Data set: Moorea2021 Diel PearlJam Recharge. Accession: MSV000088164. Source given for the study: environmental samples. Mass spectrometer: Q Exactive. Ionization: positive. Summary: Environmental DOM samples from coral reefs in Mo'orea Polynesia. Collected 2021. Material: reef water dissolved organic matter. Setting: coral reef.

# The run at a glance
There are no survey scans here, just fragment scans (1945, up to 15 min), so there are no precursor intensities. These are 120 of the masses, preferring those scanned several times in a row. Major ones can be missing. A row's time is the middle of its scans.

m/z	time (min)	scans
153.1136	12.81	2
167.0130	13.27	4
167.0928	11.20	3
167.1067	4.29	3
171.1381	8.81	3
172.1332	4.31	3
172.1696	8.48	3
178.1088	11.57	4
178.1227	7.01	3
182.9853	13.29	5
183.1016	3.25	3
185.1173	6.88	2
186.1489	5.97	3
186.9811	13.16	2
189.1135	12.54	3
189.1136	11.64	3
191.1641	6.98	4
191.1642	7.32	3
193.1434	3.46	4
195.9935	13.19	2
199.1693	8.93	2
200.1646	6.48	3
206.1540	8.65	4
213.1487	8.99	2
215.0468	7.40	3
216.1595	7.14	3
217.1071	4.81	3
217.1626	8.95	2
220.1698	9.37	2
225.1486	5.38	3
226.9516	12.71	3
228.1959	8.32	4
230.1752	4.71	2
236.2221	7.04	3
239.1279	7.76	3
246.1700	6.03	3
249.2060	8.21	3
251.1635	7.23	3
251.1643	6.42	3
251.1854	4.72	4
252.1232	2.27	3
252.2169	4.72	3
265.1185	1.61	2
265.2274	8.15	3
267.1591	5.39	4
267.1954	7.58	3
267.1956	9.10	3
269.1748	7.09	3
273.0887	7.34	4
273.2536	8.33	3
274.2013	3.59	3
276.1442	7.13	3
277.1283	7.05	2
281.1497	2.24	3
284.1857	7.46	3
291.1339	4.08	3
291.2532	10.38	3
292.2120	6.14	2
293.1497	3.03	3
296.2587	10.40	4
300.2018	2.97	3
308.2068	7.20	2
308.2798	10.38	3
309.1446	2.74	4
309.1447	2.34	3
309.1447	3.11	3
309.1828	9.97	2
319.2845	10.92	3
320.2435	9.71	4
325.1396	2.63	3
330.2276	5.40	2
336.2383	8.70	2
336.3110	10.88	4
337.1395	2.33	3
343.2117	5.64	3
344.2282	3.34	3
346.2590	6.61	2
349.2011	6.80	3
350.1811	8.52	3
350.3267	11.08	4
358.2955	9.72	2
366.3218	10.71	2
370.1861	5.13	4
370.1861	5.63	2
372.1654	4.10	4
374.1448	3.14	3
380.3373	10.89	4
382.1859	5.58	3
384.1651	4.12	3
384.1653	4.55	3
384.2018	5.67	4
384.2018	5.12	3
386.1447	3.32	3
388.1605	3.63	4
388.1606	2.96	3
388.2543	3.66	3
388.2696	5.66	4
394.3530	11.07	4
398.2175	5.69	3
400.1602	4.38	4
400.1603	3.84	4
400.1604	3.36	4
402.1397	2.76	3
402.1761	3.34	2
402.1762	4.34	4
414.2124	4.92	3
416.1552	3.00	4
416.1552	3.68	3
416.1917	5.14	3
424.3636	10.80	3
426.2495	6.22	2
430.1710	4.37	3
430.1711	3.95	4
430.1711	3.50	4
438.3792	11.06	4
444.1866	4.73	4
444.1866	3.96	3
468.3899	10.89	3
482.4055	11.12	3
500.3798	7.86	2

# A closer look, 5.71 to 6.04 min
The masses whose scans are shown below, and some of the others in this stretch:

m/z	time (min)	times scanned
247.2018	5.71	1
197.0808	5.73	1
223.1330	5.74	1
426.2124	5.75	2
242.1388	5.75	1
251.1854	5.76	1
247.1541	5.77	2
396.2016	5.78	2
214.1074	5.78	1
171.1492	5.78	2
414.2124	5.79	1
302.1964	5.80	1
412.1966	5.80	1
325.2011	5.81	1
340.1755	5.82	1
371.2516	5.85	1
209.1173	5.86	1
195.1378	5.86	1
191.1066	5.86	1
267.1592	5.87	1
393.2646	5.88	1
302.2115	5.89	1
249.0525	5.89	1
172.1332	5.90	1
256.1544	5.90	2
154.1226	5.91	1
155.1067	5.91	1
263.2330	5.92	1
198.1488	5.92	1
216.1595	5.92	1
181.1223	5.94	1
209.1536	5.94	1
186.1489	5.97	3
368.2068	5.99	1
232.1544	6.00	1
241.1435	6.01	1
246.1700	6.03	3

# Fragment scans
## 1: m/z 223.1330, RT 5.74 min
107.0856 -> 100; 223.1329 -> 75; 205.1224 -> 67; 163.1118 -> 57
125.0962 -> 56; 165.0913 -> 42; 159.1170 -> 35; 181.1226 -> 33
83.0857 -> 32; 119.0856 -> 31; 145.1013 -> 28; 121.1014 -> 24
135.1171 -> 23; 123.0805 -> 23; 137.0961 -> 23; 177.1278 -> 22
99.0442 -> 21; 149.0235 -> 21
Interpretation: The ion is C13H19O3+.
Peaks:
83.0857 = C6H11+
99.0442 = C5H7O2+
107.0856 = C8H11+
119.0856 = C9H11+
121.1014 = C9H13+
123.0805 = C8H11O+
125.0962 = C8H13O+ loss of C5H6O2
135.1171 = C10H15+ loss of C3H4O3
137.0961 = C9H13O+ loss of C4H6O2
145.1013 = C11H13+ loss of C2H6O3
159.1170 = C12H15+ loss of CH2O2 + H2O
163.1118 = C11H15O+ loss of C2H4O2
165.0913 = C10H13O2+ loss of C3H6O
177.1278 = C12H17O+ loss of CH2O2
181.1226 = C11H17O2+ loss of C2H2O
205.1224 = C13H17O2+ loss of H2O
223.1329 = C13H19O3+ (precursor)

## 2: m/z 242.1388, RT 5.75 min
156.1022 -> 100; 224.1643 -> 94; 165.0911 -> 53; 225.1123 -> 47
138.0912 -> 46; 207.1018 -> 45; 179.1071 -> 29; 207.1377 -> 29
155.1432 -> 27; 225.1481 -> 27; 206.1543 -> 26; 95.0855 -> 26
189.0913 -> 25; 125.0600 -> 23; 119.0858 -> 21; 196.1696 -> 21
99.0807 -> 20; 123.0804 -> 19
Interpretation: The ion is C12H20NO4+.
Peaks:
95.0855 = C7H11+
99.0807 = C6H11O+
119.0858 = C9H11+
123.0804 = C8H11O+
125.0600 = C7H9O2+
155.1432 = C10H19O+ loss of C2HNO3
156.1022 = C8H14NO2+ loss of C4H6O2
165.0911 = C10H13O2+ loss of C2H7NO2
179.1071 = C11H15O2+ loss of CH5NO2
189.0913 = C12H13O2+ loss of 2 H2O + NH3
207.1018 = C12H15O3+ loss of H2O + NH3
225.1123 = C12H17O4+ loss of NH3

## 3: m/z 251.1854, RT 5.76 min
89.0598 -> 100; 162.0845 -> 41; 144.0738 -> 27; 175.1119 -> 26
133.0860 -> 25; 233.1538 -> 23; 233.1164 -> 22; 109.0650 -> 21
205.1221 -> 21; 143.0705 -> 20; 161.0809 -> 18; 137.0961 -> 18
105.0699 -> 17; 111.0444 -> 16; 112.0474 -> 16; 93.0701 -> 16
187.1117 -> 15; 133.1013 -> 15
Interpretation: Ion C12H27O5+, likely [M+H]+ of C12H26O5; structure open. Likely class: Organooxygen compounds.
Peaks:
89.0598 = C4H9O2+
93.0701 = C7H9+
105.0699 = C8H9+
109.0650 = C7H9O+
111.0444 = C6H7O2+
133.0860 = C6H13O3+
133.1013 = C10H13+
137.0961 = C9H13O+

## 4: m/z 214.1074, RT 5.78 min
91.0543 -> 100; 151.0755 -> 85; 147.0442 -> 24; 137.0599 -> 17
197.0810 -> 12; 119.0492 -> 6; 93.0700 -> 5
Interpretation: The ion is C10H16NO4+.
Peaks:
91.0543 = C7H7+
93.0700 = C7H9+
119.0492 = C8H7O+
137.0599 = C8H9O2+ loss of C2H7NO2
147.0442 = C9H7O2+
151.0755 = C9H11O2+ loss of CH5NO2
197.0810 = C10H13O4+ loss of NH3

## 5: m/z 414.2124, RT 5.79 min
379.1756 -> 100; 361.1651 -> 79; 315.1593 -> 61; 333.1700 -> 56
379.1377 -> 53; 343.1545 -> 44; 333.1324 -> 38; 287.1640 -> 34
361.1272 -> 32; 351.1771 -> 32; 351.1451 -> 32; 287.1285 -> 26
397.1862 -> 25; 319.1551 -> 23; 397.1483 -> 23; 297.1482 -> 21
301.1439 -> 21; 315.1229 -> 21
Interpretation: Ion C20H32NO8+, likely [M+NH4]+ of C20H28O8; structure open.
Peaks:
287.1285 = C17H19O4+
287.1640 = C18H23O3+
297.1482 = C19H21O3+
301.1439 = C18H21O4+
315.1229 = C18H19O5+
315.1593 = C19H23O4+
319.1551 = C18H23O5+
333.1700 = C19H25O5+
343.1545 = C20H23O5+
351.1451 = C18H23O7+
361.1651 = C20H25O6+ loss of 2 H2O + NH3
379.1756 = C20H27O7+ loss of H2O + NH3
397.1862 = C20H29O8+ loss of NH3

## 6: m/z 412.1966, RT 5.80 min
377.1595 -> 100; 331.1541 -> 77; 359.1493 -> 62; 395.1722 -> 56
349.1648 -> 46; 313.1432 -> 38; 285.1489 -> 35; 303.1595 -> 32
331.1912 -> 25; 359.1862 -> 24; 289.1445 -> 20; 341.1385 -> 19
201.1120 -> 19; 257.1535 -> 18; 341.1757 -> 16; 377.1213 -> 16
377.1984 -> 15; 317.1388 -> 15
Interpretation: Ion C20H30NO8+, likely [M+NH4]+ of C20H26O8; structure open.
Peaks:
201.1120 = C10H17O4+
257.1535 = C17H21O2+
285.1489 = C18H21O3+
289.1445 = C17H21O4+
303.1595 = C18H23O4+
313.1432 = C19H21O4+
317.1388 = C18H21O5+
331.1541 = C19H23O5+
341.1385 = C20H21O5+
349.1648 = C19H25O6+ loss of CH5NO2
359.1493 = C20H23O6+ loss of 2 H2O + NH3
377.1595 = C20H25O7+ loss of H2O + NH3

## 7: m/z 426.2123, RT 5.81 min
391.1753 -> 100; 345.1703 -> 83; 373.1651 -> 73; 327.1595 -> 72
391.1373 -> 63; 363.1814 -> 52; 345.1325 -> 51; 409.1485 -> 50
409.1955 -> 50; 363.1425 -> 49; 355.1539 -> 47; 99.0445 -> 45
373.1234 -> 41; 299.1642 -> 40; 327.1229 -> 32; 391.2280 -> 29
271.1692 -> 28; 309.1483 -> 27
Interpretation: Ion C21H32NO8+, likely [M+NH4]+ of C21H28O8; structure open.
Peaks:
99.0445 = C5H7O2+
271.1692 = C18H23O2+
299.1642 = C19H23O3+
309.1483 = C20H21O3+
327.1229 = C19H19O5+
327.1595 = C20H23O4+
345.1325 = C19H21O6+
345.1703 = C20H25O5+
355.1539 = C21H23O5+
363.1814 = C20H27O6+ loss of CH5NO2
373.1651 = C21H25O6+ loss of 2 H2O + NH3
391.1753 = C21H27O7+ loss of H2O + NH3

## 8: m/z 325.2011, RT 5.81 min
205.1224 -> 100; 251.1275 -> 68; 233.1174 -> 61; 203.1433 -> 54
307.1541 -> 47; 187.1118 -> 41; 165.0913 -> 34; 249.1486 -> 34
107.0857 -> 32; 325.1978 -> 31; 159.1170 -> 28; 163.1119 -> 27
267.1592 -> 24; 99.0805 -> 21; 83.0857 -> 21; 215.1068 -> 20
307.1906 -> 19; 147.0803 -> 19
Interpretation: The ion is C18H29O5+.
Peaks:
83.0857 = C6H11+
99.0805 = C6H11O+
107.0857 = C8H11+
147.0803 = C10H11O+
159.1170 = C12H15+
163.1119 = C11H15O+
165.0913 = C10H13O2+
203.1433 = C14H19O+
205.1224 = C13H17O2+
249.1486 = C15H21O3+ loss of C3H8O2
251.1275 = C14H19O4+ loss of C4H10O
267.1592 = C15H23O4+ loss of C3H6O
307.1906 = C18H27O4+ loss of H2O
325.1978 = C18H29O5+ (precursor)

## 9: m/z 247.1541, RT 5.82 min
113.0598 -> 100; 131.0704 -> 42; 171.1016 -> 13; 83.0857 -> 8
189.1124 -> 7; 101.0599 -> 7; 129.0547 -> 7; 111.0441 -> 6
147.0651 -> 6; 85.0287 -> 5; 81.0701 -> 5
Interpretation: Ion C12H23O5+, likely [M+H]+ of C12H22O5; structure open.
Peaks:
81.0701 = C6H9+
83.0857 = C6H11+
85.0287 = C4H5O2+
101.0599 = C5H9O2+
111.0441 = C6H7O2+
113.0598 = C6H9O2+
129.0547 = C6H9O3+
131.0704 = C6H11O3+
147.0651 = C6H11O4+
171.1016 = C9H15O3+ loss of C3H8O2
189.1124 = C9H17O4+ loss of C3H6O

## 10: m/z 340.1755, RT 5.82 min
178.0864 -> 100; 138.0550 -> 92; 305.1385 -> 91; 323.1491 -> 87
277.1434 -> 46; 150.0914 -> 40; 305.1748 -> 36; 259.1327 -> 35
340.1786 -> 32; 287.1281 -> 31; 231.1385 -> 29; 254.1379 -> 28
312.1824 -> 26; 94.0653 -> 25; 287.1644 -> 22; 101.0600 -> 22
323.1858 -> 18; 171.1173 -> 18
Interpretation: The ion is C17H26NO6+.
Peaks:
101.0600 = C5H9O2+
150.0914 = C9H12NO+
171.1173 = C13H15+
178.0864 = C10H12NO2+
231.1385 = C15H19O2+
259.1327 = C16H19O3+
277.1434 = C16H21O4+ loss of CH5NO2
287.1281 = C17H19O4+ loss of 2 H2O + NH3
305.1385 = C17H21O5+ loss of H2O + NH3
323.1491 = C17H23O6+ loss of NH3
340.1786 = C17H26NO6+ (precursor)

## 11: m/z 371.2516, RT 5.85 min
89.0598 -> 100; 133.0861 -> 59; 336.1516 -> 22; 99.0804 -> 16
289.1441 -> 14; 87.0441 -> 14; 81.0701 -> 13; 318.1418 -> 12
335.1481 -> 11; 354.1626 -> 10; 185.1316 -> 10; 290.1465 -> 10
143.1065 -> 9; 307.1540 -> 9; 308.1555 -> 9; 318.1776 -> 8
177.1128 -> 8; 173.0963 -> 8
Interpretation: By mass alone: 143.1065 C8H15O2+, 133.0861 C6H13O3+, 99.0804 C6H11O+, 89.0598 C4H9O2+, 87.0441 C4H7O2+, 81.0701 C6H9+. Possible markers: 133.0861 (polyethylene glycol unit), 89.0598 (polyethylene glycol unit).

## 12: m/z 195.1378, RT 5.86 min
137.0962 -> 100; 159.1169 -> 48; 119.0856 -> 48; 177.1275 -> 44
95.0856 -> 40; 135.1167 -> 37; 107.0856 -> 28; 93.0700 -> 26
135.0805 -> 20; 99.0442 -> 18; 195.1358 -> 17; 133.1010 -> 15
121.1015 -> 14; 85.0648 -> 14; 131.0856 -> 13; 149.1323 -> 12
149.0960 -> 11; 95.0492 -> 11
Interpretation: The ion is C12H19O2+.
Peaks:
85.0648 = C5H9O+
93.0700 = C7H9+
95.0492 = C6H7O+
95.0856 = C7H11+
99.0442 = C5H7O2+ loss of C7H12
107.0856 = C8H11+ loss of C4H8O2
119.0856 = C9H11+ loss of C3H8O2
121.1015 = C9H13+ loss of C3H6O2
131.0856 = C10H11+
133.1010 = C10H13+ loss of C2H6O2
135.0805 = C9H11O+ loss of C3H8O
135.1167 = C10H15+ loss of C2H4O2
137.0962 = C9H13O+ loss of C3H6O
149.0960 = C10H13O+ loss of C2H6O
149.1323 = C11H17+ loss of CH2O2
159.1169 = C12H15+ loss of 2 H2O
177.1275 = C12H17O+ loss of H2O
195.1358 = C12H19O2+ (precursor)

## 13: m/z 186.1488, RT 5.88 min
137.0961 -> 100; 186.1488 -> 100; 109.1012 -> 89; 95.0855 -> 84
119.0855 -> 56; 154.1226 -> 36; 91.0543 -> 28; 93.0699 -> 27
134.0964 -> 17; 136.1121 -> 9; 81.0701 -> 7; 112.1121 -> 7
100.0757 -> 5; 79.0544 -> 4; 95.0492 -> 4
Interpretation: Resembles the [M+H]+ spectrum of gabapentin (NCC1(CC(=O)O)CCCCC1, m/z 172.1332); the precursor differs by +CH2. So [M+H]+ of C10H19NO2. Treat the relationship as a lead only.
Peaks:
79.0544 = C6H7+
81.0701 = C6H9+
91.0543 = C7H7+
93.0699 = C7H9+
95.0855 = C7H11+ loss of C3H9NO2
109.1012 = C8H13+ loss of C2H7NO2
112.1121 = C7H14N+ loss of C3H6O2
119.0855 = C9H11+
136.1121 = C9H14N+
137.0961 = C9H13O+
154.1226 = C9H16NO+ loss of CH4O
186.1488 = C10H20NO2+ (precursor)

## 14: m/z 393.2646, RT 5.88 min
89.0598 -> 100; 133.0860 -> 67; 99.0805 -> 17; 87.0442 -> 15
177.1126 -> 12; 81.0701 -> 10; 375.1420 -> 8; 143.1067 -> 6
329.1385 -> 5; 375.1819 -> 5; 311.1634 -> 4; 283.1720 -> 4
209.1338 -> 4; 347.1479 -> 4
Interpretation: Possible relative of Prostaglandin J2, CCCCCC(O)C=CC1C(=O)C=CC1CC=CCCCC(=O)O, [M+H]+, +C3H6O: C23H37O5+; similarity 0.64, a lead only. Candidate ion formulas, none certain: C23H37O5+ 0.42. By mass alone: 143.1067 C8H15O2+, 133.0860 C6H13O3+, 99.0805 C6H11O+, 89.0598 C4H9O2+, 87.0442 C4H7O2+, 81.0701 C6H9+. Possible markers: 133.0860 (polyethylene glycol unit), 89.0598 (polyethylene glycol unit).

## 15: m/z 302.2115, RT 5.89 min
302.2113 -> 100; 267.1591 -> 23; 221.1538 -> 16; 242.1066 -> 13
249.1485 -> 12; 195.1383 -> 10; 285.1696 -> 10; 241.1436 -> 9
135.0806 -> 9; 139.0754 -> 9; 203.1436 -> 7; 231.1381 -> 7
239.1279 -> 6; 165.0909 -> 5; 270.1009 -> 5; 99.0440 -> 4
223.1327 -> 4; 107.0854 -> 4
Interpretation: Tentative composition C19H28NO2+. A better scan would help confirm this.

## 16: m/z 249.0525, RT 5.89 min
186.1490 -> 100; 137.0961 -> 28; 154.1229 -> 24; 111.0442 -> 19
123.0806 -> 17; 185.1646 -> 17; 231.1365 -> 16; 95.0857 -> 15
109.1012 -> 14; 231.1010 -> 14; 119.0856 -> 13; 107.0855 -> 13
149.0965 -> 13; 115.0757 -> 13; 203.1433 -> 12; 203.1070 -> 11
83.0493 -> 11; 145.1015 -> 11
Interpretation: Tentative composition C11H14KO4+. This ion alone may not settle the call.

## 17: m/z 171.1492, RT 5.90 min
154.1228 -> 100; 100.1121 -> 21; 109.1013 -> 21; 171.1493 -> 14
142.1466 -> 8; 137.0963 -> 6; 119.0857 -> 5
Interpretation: Ion C9H19N2O+, likely [M+H]+ of C9H18N2O; structure open.
Peaks:
100.1121 = C6H14N+ loss of C3H5NO
109.1013 = C8H13+ loss of CH6N2O
154.1228 = C9H16NO+ loss of NH3
171.1493 = C9H19N2O+ (precursor)
Structure candidates for C9H18N2O [M+H]+, most likely first:
2-[1-(aminomethyl)cyclohexyl]acetamide, NCC1(CC(N)=O)CCCCC1 (18%)
7-(3-aminopropyl)azepan-2-one, NCCCC1CCCCC(=O)N1 (3%)
something else (79%)

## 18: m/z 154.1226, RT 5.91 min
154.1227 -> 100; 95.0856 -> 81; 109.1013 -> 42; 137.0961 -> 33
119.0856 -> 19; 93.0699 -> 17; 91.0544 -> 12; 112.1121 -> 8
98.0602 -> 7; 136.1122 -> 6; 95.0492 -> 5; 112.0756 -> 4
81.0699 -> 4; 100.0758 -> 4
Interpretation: The ion is C9H16NO+.
Peaks:
81.0699 = C6H9+ loss of C3H7NO
91.0544 = C7H7+
93.0699 = C7H9+ loss of C2H7NO
95.0492 = C6H7O+ loss of C3H9N
95.0856 = C7H11+ loss of C2H5NO
98.0602 = C5H8NO+ loss of C4H8
100.0758 = C5H10NO+ loss of C4H6
109.1013 = C8H13+ loss of CH3NO
112.0756 = C6H10NO+ loss of C3H6
112.1121 = C7H14N+ loss of C2H2O
119.0856 = C9H11+ loss of H2O + NH3
136.1122 = C9H14N+ loss of H2O
137.0961 = C9H13O+ loss of NH3
154.1227 = C9H16NO+ (precursor)

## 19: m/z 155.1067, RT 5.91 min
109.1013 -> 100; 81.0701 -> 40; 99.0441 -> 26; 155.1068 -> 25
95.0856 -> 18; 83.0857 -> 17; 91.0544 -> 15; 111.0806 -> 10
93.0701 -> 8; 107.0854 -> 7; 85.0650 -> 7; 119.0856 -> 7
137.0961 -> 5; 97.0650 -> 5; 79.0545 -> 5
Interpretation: The ion is C9H15O2+.
Peaks:
79.0545 = C6H7+ loss of C3H8O2
81.0701 = C6H9+ loss of C3H6O2
83.0857 = C6H11+ loss of C3H4O2
85.0650 = C5H9O+ loss of C4H6O
91.0544 = C7H7+
93.0701 = C7H9+ loss of C2H6O2
95.0856 = C7H11+ loss of C2H4O2
97.0650 = C6H9O+ loss of C3H6O
99.0441 = C5H7O2+ loss of C4H8
107.0854 = C8H11+ loss of CH4O2
109.1013 = C8H13+ loss of CH2O2
111.0806 = C7H11O+ loss of C2H4O
119.0856 = C9H11+ loss of 2 H2O
137.0961 = C9H13O+ loss of H2O
155.1068 = C9H15O2+ (precursor)

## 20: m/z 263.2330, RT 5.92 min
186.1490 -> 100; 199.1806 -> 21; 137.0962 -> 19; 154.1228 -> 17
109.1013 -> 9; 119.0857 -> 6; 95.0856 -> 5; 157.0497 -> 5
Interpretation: Candidate ion formulas, none certain: C13H31N2O3+ 0.50. The first would be C13H30N2O3 as [M+H]+. Assuming C13H31N2O3+: peaks explained: 199.1806 C11H23N2O+, 186.1490 C10H20NO2+, 137.0962 C9H13O+, 119.0857 C9H11+, 109.1013 C8H13+, 95.0856 C7H11+.

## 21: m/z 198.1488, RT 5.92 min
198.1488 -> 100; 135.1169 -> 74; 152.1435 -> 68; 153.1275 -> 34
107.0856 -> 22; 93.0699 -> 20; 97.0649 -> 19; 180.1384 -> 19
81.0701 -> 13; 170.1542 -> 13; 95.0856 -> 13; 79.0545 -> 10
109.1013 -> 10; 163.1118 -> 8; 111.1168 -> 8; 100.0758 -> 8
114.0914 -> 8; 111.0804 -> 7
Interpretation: The ion is C11H20NO2+.
Peaks:
79.0545 = C6H7+
81.0701 = C6H9+
93.0699 = C7H9+
95.0856 = C7H11+
97.0649 = C6H9O+
100.0758 = C5H10NO+ loss of C6H10O
107.0856 = C8H11+ loss of C3H9NO2
109.1013 = C8H13+ loss of C3H7NO2
111.0804 = C7H11O+ loss of C4H9NO
111.1168 = C8H15+ loss of C3H5NO2
114.0914 = C6H12NO+ loss of C5H8O
135.1169 = C10H15+ loss of CH5NO2
152.1435 = C10H18N+ loss of CH2O2
153.1275 = C10H17O+ loss of CH3NO
163.1118 = C11H15O+ loss of H2O + NH3
170.1542 = C10H20NO+ loss of CO
180.1384 = C11H18NO+ loss of H2O
198.1488 = C11H20NO2+ (precursor)

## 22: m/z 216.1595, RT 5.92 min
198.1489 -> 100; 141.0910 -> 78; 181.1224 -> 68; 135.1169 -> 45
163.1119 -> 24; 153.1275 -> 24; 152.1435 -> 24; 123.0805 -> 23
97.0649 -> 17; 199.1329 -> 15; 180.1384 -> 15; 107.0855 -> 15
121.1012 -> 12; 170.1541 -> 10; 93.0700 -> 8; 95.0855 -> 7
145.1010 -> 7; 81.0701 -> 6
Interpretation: Ion C11H22NO3+, likely [M+H]+ of C11H21NO3; structure open.
Peaks:
81.0701 = C6H9+
93.0700 = C7H9+
95.0855 = C7H11+
97.0649 = C6H9O+
107.0855 = C8H11+
121.1012 = C9H13+
123.0805 = C8H11O+
135.1169 = C10H15+
141.0910 = C8H13O2+ loss of C3H9NO
145.1010 = C11H13+
152.1435 = C10H18N+ loss of CH2O2 + H2O
153.1275 = C10H17O+ loss of CH5NO2
163.1119 = C11H15O+ loss of 2 H2O + NH3
170.1541 = C10H20NO+ loss of CH2O2
180.1384 = C11H18NO+ loss of 2 H2O
181.1224 = C11H17O2+ loss of H2O + NH3
198.1489 = C11H20NO2+ loss of H2O
199.1329 = C11H19O3+ loss of NH3
Structure candidates for C11H21NO3 [M+H]+, most likely first:
11-amino-11-oxoundecanoic acid, NC(=O)CCCCCCCCCC(=O)O (in silico) (19%)
11-amino-2-oxoundecanoic acid, NCCCCCCCCCC(=O)C(=O)O (3%)
something else (78%)

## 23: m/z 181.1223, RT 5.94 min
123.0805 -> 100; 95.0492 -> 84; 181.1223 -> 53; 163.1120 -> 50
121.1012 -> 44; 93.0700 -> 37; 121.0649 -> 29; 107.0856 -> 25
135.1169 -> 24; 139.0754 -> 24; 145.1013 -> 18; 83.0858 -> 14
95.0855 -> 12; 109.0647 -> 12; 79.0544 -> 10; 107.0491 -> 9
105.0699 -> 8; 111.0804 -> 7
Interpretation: The ion is C11H17O2+.
Peaks:
79.0544 = C6H7+
83.0858 = C6H11+ loss of C5H6O2
93.0700 = C7H9+ loss of C4H8O2
95.0492 = C6H7O+ loss of C5H10O
95.0855 = C7H11+ loss of C4H6O2
105.0699 = C8H9+ loss of C3H8O2
107.0491 = C7H7O+ loss of C4H10O
107.0856 = C8H11+ loss of C3H6O2
109.0647 = C7H9O+ loss of C4H8O
111.0804 = C7H11O+ loss of C4H6O
121.0649 = C8H9O+ loss of C3H8O
121.1012 = C9H13+ loss of C2H4O2
123.0805 = C8H11O+ loss of C3H6O
135.1169 = C10H15+ loss of CH2O2
139.0754 = C8H11O2+ loss of C3H6
145.1013 = C11H13+ loss of 2 H2O
163.1120 = C11H15O+ loss of H2O
181.1223 = C11H17O2+ (precursor)

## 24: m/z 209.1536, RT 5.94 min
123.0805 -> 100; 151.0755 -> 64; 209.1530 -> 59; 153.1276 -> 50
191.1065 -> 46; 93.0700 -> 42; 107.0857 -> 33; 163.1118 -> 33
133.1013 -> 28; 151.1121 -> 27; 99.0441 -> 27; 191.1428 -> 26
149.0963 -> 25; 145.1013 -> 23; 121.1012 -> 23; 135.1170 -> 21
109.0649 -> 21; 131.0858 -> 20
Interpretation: The ion is C13H21O2+.
Peaks:
93.0700 = C7H9+
99.0441 = C5H7O2+
107.0857 = C8H11+
109.0649 = C7H9O+
121.1012 = C9H13+ loss of C4H8O2
123.0805 = C8H11O+ loss of C5H10O
131.0858 = C10H11+
133.1013 = C10H13+ loss of C3H8O2
135.1170 = C10H15+ loss of C3H6O2
145.1013 = C11H13+
149.0963 = C10H13O+ loss of C3H8O
151.0755 = C9H11O2+ loss of C4H10
151.1121 = C10H15O+ loss of C3H6O
153.1276 = C10H17O+ loss of C3H4O
163.1118 = C11H15O+ loss of C2H6O
191.1428 = C13H19O+ loss of H2O
209.1530 = C13H21O2+ (precursor)

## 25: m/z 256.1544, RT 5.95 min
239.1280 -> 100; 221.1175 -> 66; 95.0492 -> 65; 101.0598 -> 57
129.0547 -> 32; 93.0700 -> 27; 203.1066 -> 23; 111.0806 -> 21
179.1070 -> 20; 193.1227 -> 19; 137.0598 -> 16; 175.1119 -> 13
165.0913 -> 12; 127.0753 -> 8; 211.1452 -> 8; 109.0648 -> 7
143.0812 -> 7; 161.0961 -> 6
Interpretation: Ion C13H22NO4+, likely [M+NH4]+ of C13H18O4; structure open.
Peaks:
93.0700 = C7H9+
95.0492 = C6H7O+
101.0598 = C5H9O2+
109.0648 = C7H9O+
111.0806 = C7H11O+
127.0753 = C7H11O2+
129.0547 = C6H9O3+
137.0598 = C8H9O2+
161.0961 = C11H13O+
165.0913 = C10H13O2+ loss of C3H9NO2
175.1119 = C12H15O+
179.1070 = C11H15O2+ loss of C2H7NO2
193.1227 = C12H17O2+ loss of CH5NO2
203.1066 = C13H15O2+ loss of 2 H2O + NH3
221.1175 = C13H17O3+ loss of H2O + NH3
239.1280 = C13H19O4+ loss of NH3

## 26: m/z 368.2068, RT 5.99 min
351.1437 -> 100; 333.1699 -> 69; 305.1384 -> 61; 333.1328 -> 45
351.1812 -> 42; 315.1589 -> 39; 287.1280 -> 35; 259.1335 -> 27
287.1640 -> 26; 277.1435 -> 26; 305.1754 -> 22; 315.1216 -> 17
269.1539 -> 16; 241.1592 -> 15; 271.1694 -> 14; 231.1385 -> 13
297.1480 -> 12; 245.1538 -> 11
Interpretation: Ion C19H30NO6+, likely [M+NH4]+ of C19H26O6; structure open.
Peaks:
231.1385 = C15H19O2+
241.1592 = C17H21O+
245.1538 = C16H21O2+
259.1335 = C16H19O3+
269.1539 = C18H21O2+
271.1694 = C18H23O2+
277.1435 = C16H21O4+ loss of C3H9NO2
287.1280 = C17H19O4+
287.1640 = C18H23O3+
297.1480 = C19H21O3+
305.1384 = C17H21O5+
305.1754 = C18H25O4+ loss of CH5NO2
315.1589 = C19H23O4+ loss of 2 H2O + NH3
333.1699 = C19H25O5+ loss of H2O + NH3
351.1812 = C19H27O6+ loss of NH3

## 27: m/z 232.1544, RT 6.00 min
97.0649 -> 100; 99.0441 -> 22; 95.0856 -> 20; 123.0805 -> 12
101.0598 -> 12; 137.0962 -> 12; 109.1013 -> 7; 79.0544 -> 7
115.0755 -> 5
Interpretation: The ion is C11H22NO4+.
Peaks:
79.0544 = C6H7+
95.0856 = C7H11+
97.0649 = C6H9O+
99.0441 = C5H7O2+
101.0598 = C5H9O2+
109.1013 = C8H13+
115.0755 = C6H11O2+
123.0805 = C8H11O+
137.0962 = C9H13O+

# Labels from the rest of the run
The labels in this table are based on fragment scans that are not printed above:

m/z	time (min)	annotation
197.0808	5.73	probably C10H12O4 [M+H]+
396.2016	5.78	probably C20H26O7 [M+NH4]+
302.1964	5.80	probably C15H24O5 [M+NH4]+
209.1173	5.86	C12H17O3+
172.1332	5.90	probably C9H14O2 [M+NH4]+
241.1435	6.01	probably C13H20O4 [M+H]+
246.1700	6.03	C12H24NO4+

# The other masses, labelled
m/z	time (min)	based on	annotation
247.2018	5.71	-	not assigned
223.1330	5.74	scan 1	C13H19O3+
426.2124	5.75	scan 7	probably C21H28O8 [M+NH4]+
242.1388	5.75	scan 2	C12H20NO4+
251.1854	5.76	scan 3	probably C12H26O5 [M+H]+
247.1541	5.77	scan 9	probably C12H22O5 [M+H]+
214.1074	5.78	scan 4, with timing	probably [M+NH4]+ of the molecule that gives 197.0808 (C10H12O4)
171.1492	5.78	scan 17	probably C9H18N2O [M+H]+
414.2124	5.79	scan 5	probably C20H28O8 [M+NH4]+
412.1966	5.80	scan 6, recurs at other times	probably C20H26O8 [M+NH4]+ (perhaps background, or a peak's tail)
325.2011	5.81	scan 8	C18H29O5+
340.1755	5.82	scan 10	C17H26NO6+
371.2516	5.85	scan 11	not assigned
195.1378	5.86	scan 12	C12H19O2+
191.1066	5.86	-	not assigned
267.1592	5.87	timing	probably [M+H-H2O]+ of the molecule that gives 302.1964 (C15H24O5)
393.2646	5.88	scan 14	not assigned
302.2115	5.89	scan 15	tentatively C19H28NO2+
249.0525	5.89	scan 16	tentatively C11H14KO4+
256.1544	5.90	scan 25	probably C13H18O4 [M+NH4]+
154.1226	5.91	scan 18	C9H16NO+
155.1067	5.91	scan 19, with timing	probably [M+H]+ of the molecule that gives 172.1332 (C9H14O2)
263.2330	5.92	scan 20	not assigned
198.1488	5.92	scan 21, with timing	probably [M+H-H2O]+ of the molecule that gives 216.1595 (C11H21NO3)
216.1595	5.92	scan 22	probably C11H21NO3 [M+H]+
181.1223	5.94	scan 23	C11H17O2+
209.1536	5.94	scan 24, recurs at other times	C13H21O2+ (perhaps background, or a peak's tail)
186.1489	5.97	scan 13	probably C10H19NO2 [M+H]+
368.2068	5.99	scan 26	probably C19H26O6 [M+NH4]+
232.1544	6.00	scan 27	C11H22NO4+

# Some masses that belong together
- At 5.73 min, 2 masses probably come from one molecule, C10H12O4: 197.0808 [M+H]+ and 214.1074 [M+NH4]+.
- At 5.80 min, 2 masses probably come from one molecule, C15H24O5: 302.1964 [M+NH4]+ and 267.1592 [M+H-H2O]+.
- At 5.90 min, 2 masses probably come from one molecule, C9H14O2: 172.1332 [M+NH4]+ and 155.1067 [M+H]+.
- At 5.92 min, 2 masses probably come from one molecule, C11H21NO3: 216.1595 [M+H]+ and 198.1488 [M+H-H2O]+.